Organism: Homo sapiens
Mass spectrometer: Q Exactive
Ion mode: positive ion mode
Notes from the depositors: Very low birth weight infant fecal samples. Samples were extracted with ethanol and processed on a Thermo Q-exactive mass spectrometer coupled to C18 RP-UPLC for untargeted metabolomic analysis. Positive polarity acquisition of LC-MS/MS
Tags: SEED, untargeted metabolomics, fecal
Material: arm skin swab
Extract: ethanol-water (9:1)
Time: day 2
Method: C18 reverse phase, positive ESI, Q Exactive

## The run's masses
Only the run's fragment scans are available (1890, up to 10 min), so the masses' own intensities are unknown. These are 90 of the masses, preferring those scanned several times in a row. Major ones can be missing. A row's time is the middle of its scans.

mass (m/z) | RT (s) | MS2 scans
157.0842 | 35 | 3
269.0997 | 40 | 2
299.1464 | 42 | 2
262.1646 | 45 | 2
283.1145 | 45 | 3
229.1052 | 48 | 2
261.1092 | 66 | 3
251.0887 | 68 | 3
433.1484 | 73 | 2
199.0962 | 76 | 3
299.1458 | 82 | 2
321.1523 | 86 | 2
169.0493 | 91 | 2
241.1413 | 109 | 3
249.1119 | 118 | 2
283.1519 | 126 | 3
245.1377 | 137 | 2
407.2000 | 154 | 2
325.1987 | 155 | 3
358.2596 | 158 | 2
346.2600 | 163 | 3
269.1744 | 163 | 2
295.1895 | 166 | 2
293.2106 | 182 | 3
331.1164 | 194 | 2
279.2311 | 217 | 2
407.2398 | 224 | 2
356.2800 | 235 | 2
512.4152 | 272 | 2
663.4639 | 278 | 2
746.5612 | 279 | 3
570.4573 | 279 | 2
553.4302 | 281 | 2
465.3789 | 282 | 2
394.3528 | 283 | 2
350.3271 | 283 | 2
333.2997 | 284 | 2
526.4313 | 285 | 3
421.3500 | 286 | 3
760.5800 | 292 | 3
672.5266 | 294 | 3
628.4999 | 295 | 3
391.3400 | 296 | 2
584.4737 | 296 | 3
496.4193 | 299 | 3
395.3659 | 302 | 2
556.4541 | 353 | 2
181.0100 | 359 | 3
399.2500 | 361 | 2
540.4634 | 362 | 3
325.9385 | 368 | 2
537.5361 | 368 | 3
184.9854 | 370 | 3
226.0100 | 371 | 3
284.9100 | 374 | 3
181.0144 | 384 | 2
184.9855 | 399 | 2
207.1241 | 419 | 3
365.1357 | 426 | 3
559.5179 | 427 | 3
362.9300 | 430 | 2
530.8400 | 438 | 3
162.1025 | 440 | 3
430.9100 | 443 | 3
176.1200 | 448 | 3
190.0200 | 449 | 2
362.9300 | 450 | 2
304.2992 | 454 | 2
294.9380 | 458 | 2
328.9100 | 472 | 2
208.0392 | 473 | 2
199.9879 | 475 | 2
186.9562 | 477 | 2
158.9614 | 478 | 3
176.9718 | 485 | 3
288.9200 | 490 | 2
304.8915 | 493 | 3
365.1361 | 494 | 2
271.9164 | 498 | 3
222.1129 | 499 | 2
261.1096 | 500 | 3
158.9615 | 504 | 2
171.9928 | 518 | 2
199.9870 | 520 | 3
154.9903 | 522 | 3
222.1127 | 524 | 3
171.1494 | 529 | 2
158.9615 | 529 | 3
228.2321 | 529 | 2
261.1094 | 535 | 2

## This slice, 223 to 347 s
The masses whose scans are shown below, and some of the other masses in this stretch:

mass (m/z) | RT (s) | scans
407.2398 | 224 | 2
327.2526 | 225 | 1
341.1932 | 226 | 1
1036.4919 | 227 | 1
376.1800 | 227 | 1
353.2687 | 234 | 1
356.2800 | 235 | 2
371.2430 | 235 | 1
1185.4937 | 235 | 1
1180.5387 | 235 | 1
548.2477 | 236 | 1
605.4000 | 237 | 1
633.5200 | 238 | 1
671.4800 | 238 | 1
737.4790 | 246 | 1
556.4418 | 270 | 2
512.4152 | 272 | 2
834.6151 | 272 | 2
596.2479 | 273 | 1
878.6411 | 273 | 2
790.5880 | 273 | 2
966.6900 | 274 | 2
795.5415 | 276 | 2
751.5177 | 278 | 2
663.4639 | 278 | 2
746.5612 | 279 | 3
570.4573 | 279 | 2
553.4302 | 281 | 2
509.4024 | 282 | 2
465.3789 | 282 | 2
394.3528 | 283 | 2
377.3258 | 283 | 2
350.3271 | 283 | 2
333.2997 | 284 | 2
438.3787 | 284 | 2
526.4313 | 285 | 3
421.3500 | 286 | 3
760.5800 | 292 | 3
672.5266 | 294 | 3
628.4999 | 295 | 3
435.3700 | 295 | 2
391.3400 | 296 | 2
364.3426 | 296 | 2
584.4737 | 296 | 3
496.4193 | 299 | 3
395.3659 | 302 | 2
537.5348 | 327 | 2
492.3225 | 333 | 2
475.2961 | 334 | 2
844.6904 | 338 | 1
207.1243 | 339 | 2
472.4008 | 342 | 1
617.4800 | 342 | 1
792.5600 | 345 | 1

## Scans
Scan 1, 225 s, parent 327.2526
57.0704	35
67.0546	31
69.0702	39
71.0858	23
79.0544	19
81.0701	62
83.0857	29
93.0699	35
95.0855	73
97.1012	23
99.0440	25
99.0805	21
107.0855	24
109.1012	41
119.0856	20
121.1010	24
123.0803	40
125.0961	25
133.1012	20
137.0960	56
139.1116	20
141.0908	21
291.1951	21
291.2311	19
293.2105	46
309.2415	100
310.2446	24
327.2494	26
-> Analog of FA 18:2;O; mass difference +30.0106, +CH2O. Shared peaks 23, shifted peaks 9. Formula C19H34O4, [M+H]+. The link is tentative.
Annotated peaks:
  57.0704 C4H9+
  67.0546 C5H7+
  69.0702 C5H9+
  71.0858 C5H11+
  79.0544 C6H7+
  81.0701 C6H9+
  83.0857 C6H11+
  93.0699 C7H9+
  95.0855 C7H11+
  97.1012 C7H13+
  99.0440 C5H7O2+
  99.0805 C6H11O+
  107.0855 C8H11+
  109.1012 C8H13+
  119.0856 C9H11+
  121.1010 C9H13+
  123.0803 C8H11O+
  125.0961 C8H13O+
  133.1012 C10H13+
  137.0960 C9H13O+ (C10H22O3 lost)
  139.1116 C9H15O+ (C10H20O3 lost)
  141.0908 C8H13O2+ (C11H22O2 lost)
  291.2311 C19H31O2+ (2 H2O lost)
  309.2415 C19H33O3+ (H2O lost)
  327.2494 precursor

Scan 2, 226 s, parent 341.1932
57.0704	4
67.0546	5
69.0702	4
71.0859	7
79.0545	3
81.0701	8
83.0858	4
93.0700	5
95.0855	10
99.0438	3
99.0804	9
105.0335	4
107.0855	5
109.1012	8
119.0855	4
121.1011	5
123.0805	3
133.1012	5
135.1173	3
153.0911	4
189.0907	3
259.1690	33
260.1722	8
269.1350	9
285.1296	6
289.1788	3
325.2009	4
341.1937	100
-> Tentative composition C18H29O6+. This spectrum alone may not be enough to confirm it. Confidence 0.54.
Annotated peaks:
  57.0704 C4H9+
  67.0546 C5H7+
  69.0702 C5H9+
  71.0859 C5H11+
  79.0545 C6H7+
  81.0701 C6H9+
  83.0858 C6H11+
  93.0700 C7H9+
  95.0855 C7H11+
  99.0438 C5H7O2+
  99.0804 C6H11O+
  105.0335 C7H5O+
  107.0855 C8H11+
  109.1012 C8H13+
  119.0855 C9H11+
  121.1011 C9H13+
  123.0805 C8H11O+
  133.1012 C10H13+
  135.1173 C10H15+
  153.0911 C9H13O2+ (C9H16O4 lost)
  259.1690 C17H23O2+
  341.1937 precursor

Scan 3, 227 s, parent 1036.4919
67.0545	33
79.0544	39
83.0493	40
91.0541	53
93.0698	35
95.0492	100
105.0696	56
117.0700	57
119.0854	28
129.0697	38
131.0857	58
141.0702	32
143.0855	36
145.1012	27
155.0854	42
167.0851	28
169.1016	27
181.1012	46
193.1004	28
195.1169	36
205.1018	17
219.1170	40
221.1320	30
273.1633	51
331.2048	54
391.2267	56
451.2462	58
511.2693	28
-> Fragments with one fitting formula: 169.1016 C13H13+, 155.0854 C12H11+, 145.1012 C11H13+, 143.0855 C11H11+, 141.0702 C11H9+, 131.0857 C10H11+, 129.0697 C10H9+, 119.0854 C9H11+, 117.0700 C9H9+, 105.0696 C8H9+, 93.0698 C7H9+, 91.0541 C7H7+, 79.0544 C6H7+, 67.0545 C5H7+.

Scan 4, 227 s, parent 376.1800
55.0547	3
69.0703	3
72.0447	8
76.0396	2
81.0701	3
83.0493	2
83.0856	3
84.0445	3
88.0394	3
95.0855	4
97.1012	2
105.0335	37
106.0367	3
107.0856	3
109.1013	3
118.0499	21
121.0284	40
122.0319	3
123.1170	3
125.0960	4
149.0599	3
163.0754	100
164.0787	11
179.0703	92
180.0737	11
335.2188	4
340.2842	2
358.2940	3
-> Fragments with one fitting formula: 118.0499 C4H8NO3+, 72.0447 C3H6NO+.

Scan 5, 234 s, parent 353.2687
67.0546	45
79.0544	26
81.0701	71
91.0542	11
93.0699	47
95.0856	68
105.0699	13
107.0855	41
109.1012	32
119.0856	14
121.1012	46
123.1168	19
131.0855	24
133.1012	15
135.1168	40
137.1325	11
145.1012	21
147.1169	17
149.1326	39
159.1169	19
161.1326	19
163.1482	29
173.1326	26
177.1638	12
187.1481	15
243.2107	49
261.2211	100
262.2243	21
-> A weak lead: MG 18:3, C21H36O4, [M+H]+. Confidence 0.57.
Annotated peaks:
  67.0546 C5H7+
  79.0544 C6H7+
  81.0701 C6H9+
  91.0542 C7H7+
  93.0699 C7H9+
  95.0856 C7H11+
  105.0699 C8H9+
  107.0855 C8H11+
  109.1012 C8H13+
  119.0856 C9H11+
  121.1012 C9H13+
  123.1168 C9H15+
  131.0855 C10H11+
  133.1012 C10H13+
  135.1168 C10H15+
  137.1325 C10H17+
  145.1012 C11H13+
  147.1169 C11H15+
  149.1326 C11H17+
  159.1169 C12H15+
  161.1326 C12H17+ (C9H20O4 lost)
  163.1482 C12H19+ (C9H18O4 lost)
  173.1326 C13H17+
  177.1638 C13H21+ (C8H16O4 lost)
  187.1481 C14H19+
  243.2107 C18H27+
  261.2211 C18H29O+ (C3H8O3 lost)

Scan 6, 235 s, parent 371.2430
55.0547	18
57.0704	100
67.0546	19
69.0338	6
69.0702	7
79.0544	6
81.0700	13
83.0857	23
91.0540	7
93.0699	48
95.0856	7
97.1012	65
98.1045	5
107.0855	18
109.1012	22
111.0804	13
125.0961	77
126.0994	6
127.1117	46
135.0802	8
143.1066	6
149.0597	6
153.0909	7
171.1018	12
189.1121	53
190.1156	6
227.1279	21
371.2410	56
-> Tentative composition C20H35O6+. Confidence 0.88.
Annotated peaks:
  55.0547 C4H7+
  57.0704 C4H9+
  67.0546 C5H7+
  69.0338 C4H5O+
  69.0702 C5H9+
  79.0544 C6H7+
  81.0700 C6H9+
  83.0857 C6H11+
  91.0540 C7H7+
  93.0699 C7H9+
  95.0856 C7H11+
  97.1012 C7H13+
  107.0855 C8H11+
  109.1012 C8H13+
  111.0804 C7H11O+
  125.0961 C8H13O+
  127.1117 C8H15O+
  135.0802 C9H11O+
  143.1066 C8H15O2+
  149.0597 C9H9O2+
  153.0909 C9H13O2+
  171.1018 C9H15O3+
  189.1121 C9H17O4+ (C11H18O2 lost)
  227.1279 C12H19O4+ (C8H16O2 lost)
  371.2410 precursor

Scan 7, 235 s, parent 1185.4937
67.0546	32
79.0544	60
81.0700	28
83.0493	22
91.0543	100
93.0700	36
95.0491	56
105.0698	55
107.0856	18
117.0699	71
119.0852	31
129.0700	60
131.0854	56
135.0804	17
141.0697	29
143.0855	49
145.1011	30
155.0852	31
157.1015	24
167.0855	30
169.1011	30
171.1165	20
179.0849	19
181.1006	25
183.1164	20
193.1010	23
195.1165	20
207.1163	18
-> Fragments with one fitting formula: 171.1165 C13H15+, 169.1011 C13H13+, 157.1015 C12H13+, 155.0852 C12H11+, 145.1011 C11H13+, 143.0855 C11H11+, 141.0697 C11H9+, 131.0854 C10H11+, 129.0700 C10H9+, 119.0852 C9H11+, 117.0699 C9H9+, 107.0856 C8H11+, 105.0698 C8H9+, 93.0700 C7H9+, 91.0543 C7H7+, 81.0700 C6H9+, 79.0544 C6H7+, 67.0546 C5H7+.

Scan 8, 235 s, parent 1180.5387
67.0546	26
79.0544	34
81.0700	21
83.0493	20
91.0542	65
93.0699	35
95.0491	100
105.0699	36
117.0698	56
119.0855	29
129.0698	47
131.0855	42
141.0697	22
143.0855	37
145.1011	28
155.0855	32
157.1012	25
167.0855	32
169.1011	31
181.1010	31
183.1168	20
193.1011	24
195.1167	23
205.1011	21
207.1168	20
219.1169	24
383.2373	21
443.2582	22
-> Fragments with one fitting formula: 169.1011 C13H13+, 157.1012 C12H13+, 155.0855 C12H11+, 145.1011 C11H13+, 143.0855 C11H11+, 141.0697 C11H9+, 131.0855 C10H11+, 129.0698 C10H9+, 119.0855 C9H11+, 117.0698 C9H9+, 105.0699 C8H9+, 93.0699 C7H9+, 91.0542 C7H7+, 81.0700 C6H9+, 79.0544 C6H7+, 67.0546 C5H7+.

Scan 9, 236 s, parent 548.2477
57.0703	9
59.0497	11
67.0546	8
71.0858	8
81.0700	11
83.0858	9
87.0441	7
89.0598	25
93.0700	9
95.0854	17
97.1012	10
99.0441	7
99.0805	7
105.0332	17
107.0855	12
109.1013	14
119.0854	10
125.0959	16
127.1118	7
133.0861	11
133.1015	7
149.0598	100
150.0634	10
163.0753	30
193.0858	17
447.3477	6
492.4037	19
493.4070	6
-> Tentative composition C28H38NO10+. Confidence 0.57.
Annotated peaks:
  57.0703 C4H9+
  59.0497 C3H7O+
  67.0546 C5H7+
  71.0858 C5H11+
  81.0700 C6H9+
  83.0858 C6H11+
  87.0441 C4H7O2+
  89.0598 C4H9O2+
  93.0700 C7H9+
  95.0854 C7H11+
  97.1012 C7H13+
  99.0441 C5H7O2+
  99.0805 C6H11O+
  105.0332 C7H5O+
  107.0855 C8H11+
  109.1013 C8H13+
  119.0854 C9H11+
  125.0959 C8H13O+
  127.1118 C8H15O+
  133.0861 C6H13O3+
  133.1015 C10H13+
  149.0598 C9H9O2+
  163.0753 C10H11O2+
  193.0858 C11H13O3+

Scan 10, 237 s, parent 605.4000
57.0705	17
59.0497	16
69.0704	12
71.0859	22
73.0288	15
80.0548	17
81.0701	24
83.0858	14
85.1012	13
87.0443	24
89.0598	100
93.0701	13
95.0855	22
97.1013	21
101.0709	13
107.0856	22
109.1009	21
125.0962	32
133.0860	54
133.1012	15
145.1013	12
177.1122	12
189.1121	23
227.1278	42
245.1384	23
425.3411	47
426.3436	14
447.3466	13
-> Tentative composition C30H57N2O10+. Another ion of the same compound would help confirm this. Confidence 0.80.
Annotated peaks:
  57.0705 C4H9+
  59.0497 C3H7O+
  69.0704 C5H9+
  71.0859 C5H11+
  73.0288 C3H5O2+
  81.0701 C6H9+
  83.0858 C6H11+
  85.1012 C6H13+
  87.0443 C4H7O2+
  89.0598 C4H9O2+
  93.0701 C7H9+
  95.0855 C7H11+
  97.1013 C7H13+
  101.0709 C4H9N2O+
  107.0856 C8H11+
  109.1009 C8H13+
  125.0962 C8H13O+
  133.0860 C6H13O3+
  133.1012 C10H13+
  145.1013 C11H13+
  177.1122 C8H17O4+
  189.1121 C9H17O4+
  227.1278 C12H19O4+
  245.1384 C12H21O5+
  425.3411 C29H45O2+
  447.3466 C28H47O4+

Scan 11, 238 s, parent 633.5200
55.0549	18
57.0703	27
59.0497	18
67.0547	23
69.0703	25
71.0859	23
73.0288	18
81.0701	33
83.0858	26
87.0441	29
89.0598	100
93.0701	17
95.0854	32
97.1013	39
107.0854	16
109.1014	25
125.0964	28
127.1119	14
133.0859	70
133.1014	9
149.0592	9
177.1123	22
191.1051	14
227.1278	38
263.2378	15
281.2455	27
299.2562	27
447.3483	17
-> Fragments with one fitting formula: 133.1014 C10H13+, 125.0964 C8H13O+, 109.1014 C8H13+, 107.0854 C8H11+, 97.1013 C7H13+, 95.0854 C7H11+, 93.0701 C7H9+, 89.0598 C4H9O2+, 87.0441 C4H7O2+, 83.0858 C6H11+, 81.0701 C6H9+, 73.0288 C3H5O2+, 71.0859 C5H11+, 69.0703 C5H9+, 67.0547 C5H7+, 59.0497 C3H7O+, 57.0703 C4H9+, 55.0549 C4H7+.

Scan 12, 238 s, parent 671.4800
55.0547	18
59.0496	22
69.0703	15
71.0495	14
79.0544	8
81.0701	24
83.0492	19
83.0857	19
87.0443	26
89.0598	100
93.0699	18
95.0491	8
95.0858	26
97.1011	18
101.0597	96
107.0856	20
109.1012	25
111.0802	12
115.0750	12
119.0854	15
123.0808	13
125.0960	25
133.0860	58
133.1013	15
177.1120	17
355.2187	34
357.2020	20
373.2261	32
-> Fragments with one fitting formula: 133.1013 C10H13+, 123.0808 C8H11O+, 119.0854 C9H11+, 109.1012 C8H13+, 107.0856 C8H11+, 97.1011 C7H13+, 95.0858 C7H11+, 93.0699 C7H9+, 89.0598 C4H9O2+, 87.0443 C4H7O2+, 83.0857 C6H11+, 81.0701 C6H9+, 79.0544 C6H7+, 71.0495 C4H7O+, 69.0703 C5H9+, 59.0496 C3H7O+, 55.0547 C4H7+.

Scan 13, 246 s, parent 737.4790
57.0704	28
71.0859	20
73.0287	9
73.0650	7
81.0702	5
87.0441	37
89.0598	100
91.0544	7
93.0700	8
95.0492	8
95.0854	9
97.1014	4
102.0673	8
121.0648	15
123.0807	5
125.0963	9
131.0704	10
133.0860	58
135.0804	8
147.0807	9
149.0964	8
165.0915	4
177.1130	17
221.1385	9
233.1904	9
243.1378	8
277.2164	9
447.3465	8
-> Fragments with one fitting formula: 149.0964 C10H13O+, 125.0963 C8H13O+, 95.0854 C7H11+, 93.0700 C7H9+, 91.0544 C7H7+, 89.0598 C4H9O2+, 87.0441 C4H7O2+, 73.0287 C3H5O2+, 71.0859 C5H11+, 57.0704 C4H9+.

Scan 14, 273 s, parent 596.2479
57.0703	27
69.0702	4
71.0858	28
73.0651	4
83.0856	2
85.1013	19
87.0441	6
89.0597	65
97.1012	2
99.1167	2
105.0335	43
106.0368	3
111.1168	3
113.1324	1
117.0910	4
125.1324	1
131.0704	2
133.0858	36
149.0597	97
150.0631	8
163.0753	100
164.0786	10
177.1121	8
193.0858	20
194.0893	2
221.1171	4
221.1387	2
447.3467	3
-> C32H38NO10+; most likely C32H34O10 as [M+NH4]+. No structure assigned. Confidence 0.88.
Annotated peaks:
  57.0703 C4H9+
  69.0702 C5H9+
  71.0858 C5H11+
  85.1013 C6H13+
  87.0441 C4H7O2+
  89.0597 C4H9O2+
  105.0335 C7H5O+
  117.0910 C6H13O2+
  133.0858 C6H13O3+
  149.0597 C9H9O2+
  163.0753 C10H11O2+
  177.1121 C8H17O4+
  193.0858 C11H13O3+

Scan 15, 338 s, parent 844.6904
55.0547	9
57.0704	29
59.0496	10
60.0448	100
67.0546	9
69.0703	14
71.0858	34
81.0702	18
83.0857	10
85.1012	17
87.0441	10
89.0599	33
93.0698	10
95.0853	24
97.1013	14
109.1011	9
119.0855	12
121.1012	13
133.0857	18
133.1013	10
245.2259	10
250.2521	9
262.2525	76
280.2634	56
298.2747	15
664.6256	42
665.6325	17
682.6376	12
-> A weak lead: HexCer 42:1;O4, C48H93NO10, [M+H]+. Confidence 0.61.
Annotated peaks:
  55.0547 C4H7+
  57.0704 C4H9+
  59.0496 C3H7O+
  60.0448 C2H6NO+
  67.0546 C5H7+
  69.0703 C5H9+
  71.0858 C5H11+
  81.0702 C6H9+
  83.0857 C6H11+
  85.1012 C6H13+
  87.0441 C4H7O2+
  93.0698 C7H9+
  95.0853 C7H11+
  97.1013 C7H13+
  109.1011 C8H13+
  119.0855 C9H11+
  121.1012 C9H13+
  133.1013 C10H13+
  245.2259 C18H29+
  250.2521 C17H32N+
  262.2525 C18H32N+
  280.2634 C18H34NO+
  298.2747 C18H36NO2+
  664.6256 C42H82NO4+ (C6H12O6 lost)
  682.6376 C42H84NO5+ (C6H10O5 lost)

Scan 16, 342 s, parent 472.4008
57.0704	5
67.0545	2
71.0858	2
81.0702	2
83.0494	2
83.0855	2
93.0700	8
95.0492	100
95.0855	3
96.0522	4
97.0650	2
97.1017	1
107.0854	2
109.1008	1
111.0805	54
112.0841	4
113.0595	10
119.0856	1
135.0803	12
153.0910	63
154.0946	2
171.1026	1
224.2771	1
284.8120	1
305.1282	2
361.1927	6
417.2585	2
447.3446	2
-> C27H54NO5+; most likely C27H50O5 as [M+NH4]+. No structure assigned. A better scan would help confirm this. Confidence 0.71.
Annotated peaks:
  57.0704 C4H9+
  93.0700 C7H9+
  95.0492 C6H7O+
  111.0805 C7H11O+
  113.0595 C6H9O2+
  135.0803 C9H11O+
  153.0910 C9H13O2+

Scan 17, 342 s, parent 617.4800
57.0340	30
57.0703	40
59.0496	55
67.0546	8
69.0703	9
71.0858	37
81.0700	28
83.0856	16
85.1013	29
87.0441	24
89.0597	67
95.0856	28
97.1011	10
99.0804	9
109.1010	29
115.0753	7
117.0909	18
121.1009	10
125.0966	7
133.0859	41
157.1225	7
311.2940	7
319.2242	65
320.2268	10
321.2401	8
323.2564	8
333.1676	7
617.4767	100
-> Fragments with one fitting formula: 125.0966 C8H13O+, 121.1009 C9H13+, 109.1010 C8H13+, 97.1011 C7H13+, 95.0856 C7H11+, 89.0597 C4H9O2+, 87.0441 C4H7O2+, 85.1013 C6H13+, 83.0856 C6H11+, 81.0700 C6H9+, 71.0858 C5H11+, 69.0703 C5H9+, 67.0546 C5H7+, 59.0496 C3H7O+, 57.0703 C4H9+, 57.0340 C3H5O+.

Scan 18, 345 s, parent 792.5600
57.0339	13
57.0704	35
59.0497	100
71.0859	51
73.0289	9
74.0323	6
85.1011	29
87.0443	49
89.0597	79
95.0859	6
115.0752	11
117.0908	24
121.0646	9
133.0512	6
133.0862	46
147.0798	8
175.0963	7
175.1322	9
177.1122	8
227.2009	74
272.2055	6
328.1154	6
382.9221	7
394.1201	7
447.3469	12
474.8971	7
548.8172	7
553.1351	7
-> Fragments with one fitting formula: 133.0862 C6H13O3+, 95.0859 C7H11+, 89.0597 C4H9O2+, 87.0443 C4H7O2+, 85.1011 C6H13+, 73.0289 C3H5O2+, 71.0859 C5H11+, 59.0497 C3H7O+, 57.0704 C4H9+, 57.0339 C3H5O+.

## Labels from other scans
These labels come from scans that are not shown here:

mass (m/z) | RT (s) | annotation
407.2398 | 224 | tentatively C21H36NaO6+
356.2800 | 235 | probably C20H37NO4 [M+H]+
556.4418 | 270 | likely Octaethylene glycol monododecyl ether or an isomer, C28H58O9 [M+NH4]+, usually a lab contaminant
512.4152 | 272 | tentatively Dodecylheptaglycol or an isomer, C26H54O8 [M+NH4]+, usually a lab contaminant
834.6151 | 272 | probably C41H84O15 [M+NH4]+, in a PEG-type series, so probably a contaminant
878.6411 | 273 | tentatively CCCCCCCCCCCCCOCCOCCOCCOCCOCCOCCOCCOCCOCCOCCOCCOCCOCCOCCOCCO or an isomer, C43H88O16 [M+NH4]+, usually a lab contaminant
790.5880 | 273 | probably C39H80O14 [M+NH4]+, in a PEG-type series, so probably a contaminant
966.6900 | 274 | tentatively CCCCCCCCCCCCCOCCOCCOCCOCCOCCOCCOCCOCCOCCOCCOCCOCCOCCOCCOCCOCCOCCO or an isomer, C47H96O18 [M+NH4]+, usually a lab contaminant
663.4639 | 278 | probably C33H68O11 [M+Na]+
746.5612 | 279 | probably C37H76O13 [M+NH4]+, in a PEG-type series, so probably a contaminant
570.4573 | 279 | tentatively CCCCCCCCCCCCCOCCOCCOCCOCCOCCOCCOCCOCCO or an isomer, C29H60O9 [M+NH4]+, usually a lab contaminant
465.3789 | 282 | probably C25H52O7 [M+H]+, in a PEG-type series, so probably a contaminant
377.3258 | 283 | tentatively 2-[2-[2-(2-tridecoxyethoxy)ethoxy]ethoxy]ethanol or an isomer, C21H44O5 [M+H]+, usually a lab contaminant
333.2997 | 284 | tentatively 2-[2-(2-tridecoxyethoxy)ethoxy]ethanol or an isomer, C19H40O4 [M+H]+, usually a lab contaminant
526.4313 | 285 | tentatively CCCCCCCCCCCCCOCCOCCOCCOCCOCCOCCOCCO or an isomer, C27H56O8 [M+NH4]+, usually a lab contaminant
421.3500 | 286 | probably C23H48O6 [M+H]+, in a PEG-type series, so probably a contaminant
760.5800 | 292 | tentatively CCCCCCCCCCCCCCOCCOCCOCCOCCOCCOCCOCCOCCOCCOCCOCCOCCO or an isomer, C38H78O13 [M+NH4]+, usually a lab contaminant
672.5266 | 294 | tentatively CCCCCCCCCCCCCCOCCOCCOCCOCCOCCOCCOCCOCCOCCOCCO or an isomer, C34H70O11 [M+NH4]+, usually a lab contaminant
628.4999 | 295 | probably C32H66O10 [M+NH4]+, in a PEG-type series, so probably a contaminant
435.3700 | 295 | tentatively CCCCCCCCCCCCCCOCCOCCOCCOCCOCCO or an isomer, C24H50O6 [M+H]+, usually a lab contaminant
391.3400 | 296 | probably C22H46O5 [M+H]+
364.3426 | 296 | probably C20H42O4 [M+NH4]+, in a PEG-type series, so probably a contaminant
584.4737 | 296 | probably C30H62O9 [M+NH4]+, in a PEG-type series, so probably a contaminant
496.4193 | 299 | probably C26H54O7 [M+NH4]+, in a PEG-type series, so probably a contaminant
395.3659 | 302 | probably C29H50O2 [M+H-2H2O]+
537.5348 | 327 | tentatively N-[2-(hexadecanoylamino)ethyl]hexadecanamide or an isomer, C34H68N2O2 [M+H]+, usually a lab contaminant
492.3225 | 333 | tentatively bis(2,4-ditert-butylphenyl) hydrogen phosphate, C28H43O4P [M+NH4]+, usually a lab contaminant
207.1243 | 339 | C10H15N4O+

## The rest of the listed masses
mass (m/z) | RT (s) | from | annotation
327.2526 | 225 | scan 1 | probably C19H34O4 [M+H]+
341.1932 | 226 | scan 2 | tentatively C18H29O6+
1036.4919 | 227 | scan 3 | no label
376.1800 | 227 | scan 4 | no label
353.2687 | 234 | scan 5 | tentatively MG 18:3, C21H36O4 [M+H]+
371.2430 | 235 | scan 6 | tentatively C20H35O6+
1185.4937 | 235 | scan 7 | no label
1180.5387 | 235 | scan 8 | no label
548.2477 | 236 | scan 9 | tentatively C28H38NO10+
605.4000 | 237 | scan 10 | tentatively C30H57N2O10+
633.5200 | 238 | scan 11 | no label
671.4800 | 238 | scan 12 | no label
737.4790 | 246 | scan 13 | no label
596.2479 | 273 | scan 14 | probably C32H34O10 [M+NH4]+
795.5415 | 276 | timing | probably [M+Na]+ of the molecule that gives 790.5880 (C39H80O14), in a PEG-type series, so probably a contaminant
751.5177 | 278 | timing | probably [M+Na]+ of the molecule that gives 746.5612 (C37H76O13), in a PEG-type series, so probably a contaminant
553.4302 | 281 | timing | probably [M+H]+ of the molecule that gives 570.4573 (tentatively CCCCCCCCCCCCCOCCOCCOCCOCCOCCOCCOCCOCCO or an isomer), usually a lab contaminant
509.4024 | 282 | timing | probably [M+H]+ of the molecule that gives 526.4313 (tentatively CCCCCCCCCCCCCOCCOCCOCCOCCOCCOCCOCCO or an isomer), usually a lab contaminant
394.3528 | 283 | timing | probably [M+NH4]+ of the molecule that gives 377.3258 (C21H44O5), usually a lab contaminant
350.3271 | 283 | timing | probably [M+NH4]+ of the molecule that gives 333.2997 (tentatively 2-[2-(2-tridecoxyethoxy)ethoxy]ethanol or an isomer), usually a lab contaminant
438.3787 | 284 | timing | probably [M+NH4]+ of the molecule that gives 421.3500 (C23H48O6), in a PEG-type series, so probably a contaminant
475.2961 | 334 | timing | probably [M+H]+ of the molecule that gives 492.3225 (C28H43O4P), usually a lab contaminant
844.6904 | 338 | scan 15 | tentatively HexCer 42:1;O4, C48H93NO10 [M+H]+
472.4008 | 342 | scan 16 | probably C27H50O5 [M+NH4]+
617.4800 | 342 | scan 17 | no label
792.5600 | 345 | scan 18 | no label

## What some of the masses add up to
- At 273 s, 2 masses probably come from one molecule, C39H80O14, in a PEG-type series, so probably a contaminant: 790.5880 [M+NH4]+ and 795.5415 [M+Na]+.
- At 279 s, 2 masses probably come from one molecule, C37H76O13, in a PEG-type series, so probably a contaminant: 746.5612 [M+NH4]+ and 751.5177 [M+Na]+.
- At 279 s, 2 masses probably come from one molecule, tentatively CCCCCCCCCCCCCOCCOCCOCCOCCOCCOCCOCCOCCO or an isomer (C29H60O9), usually a lab contaminant: 570.4573 [M+NH4]+ and 553.4302 [M+H]+.
- At 283 s, 2 masses probably come from one molecule, tentatively 2-[2-[2-(2-tridecoxyethoxy)ethoxy]ethoxy]ethanol or an isomer (C21H44O5), usually a lab contaminant: 377.3258 [M+H]+ and 394.3528 [M+NH4]+.
- At 284 s, 2 masses probably come from one molecule, tentatively 2-[2-(2-tridecoxyethoxy)ethoxy]ethanol or an isomer (C19H40O4), usually a lab contaminant: 333.2997 [M+H]+ and 350.3271 [M+NH4]+.
- At 285 s, 2 masses probably come from one molecule, tentatively CCCCCCCCCCCCCOCCOCCOCCOCCOCCOCCOCCO or an isomer (C27H56O8), usually a lab contaminant: 526.4313 [M+NH4]+ and 509.4024 [M+H]+.
- At 286 s, 2 masses probably come from one molecule, C23H48O6, in a PEG-type series, so probably a contaminant: 421.3500 [M+H]+ and 438.3787 [M+NH4]+.
- At 333 s, 2 masses probably come from one molecule, tentatively bis(2,4-ditert-butylphenyl) hydrogen phosphate (C28H43O4P), usually a lab contaminant: 492.3225 [M+NH4]+ and 475.2961 [M+H]+.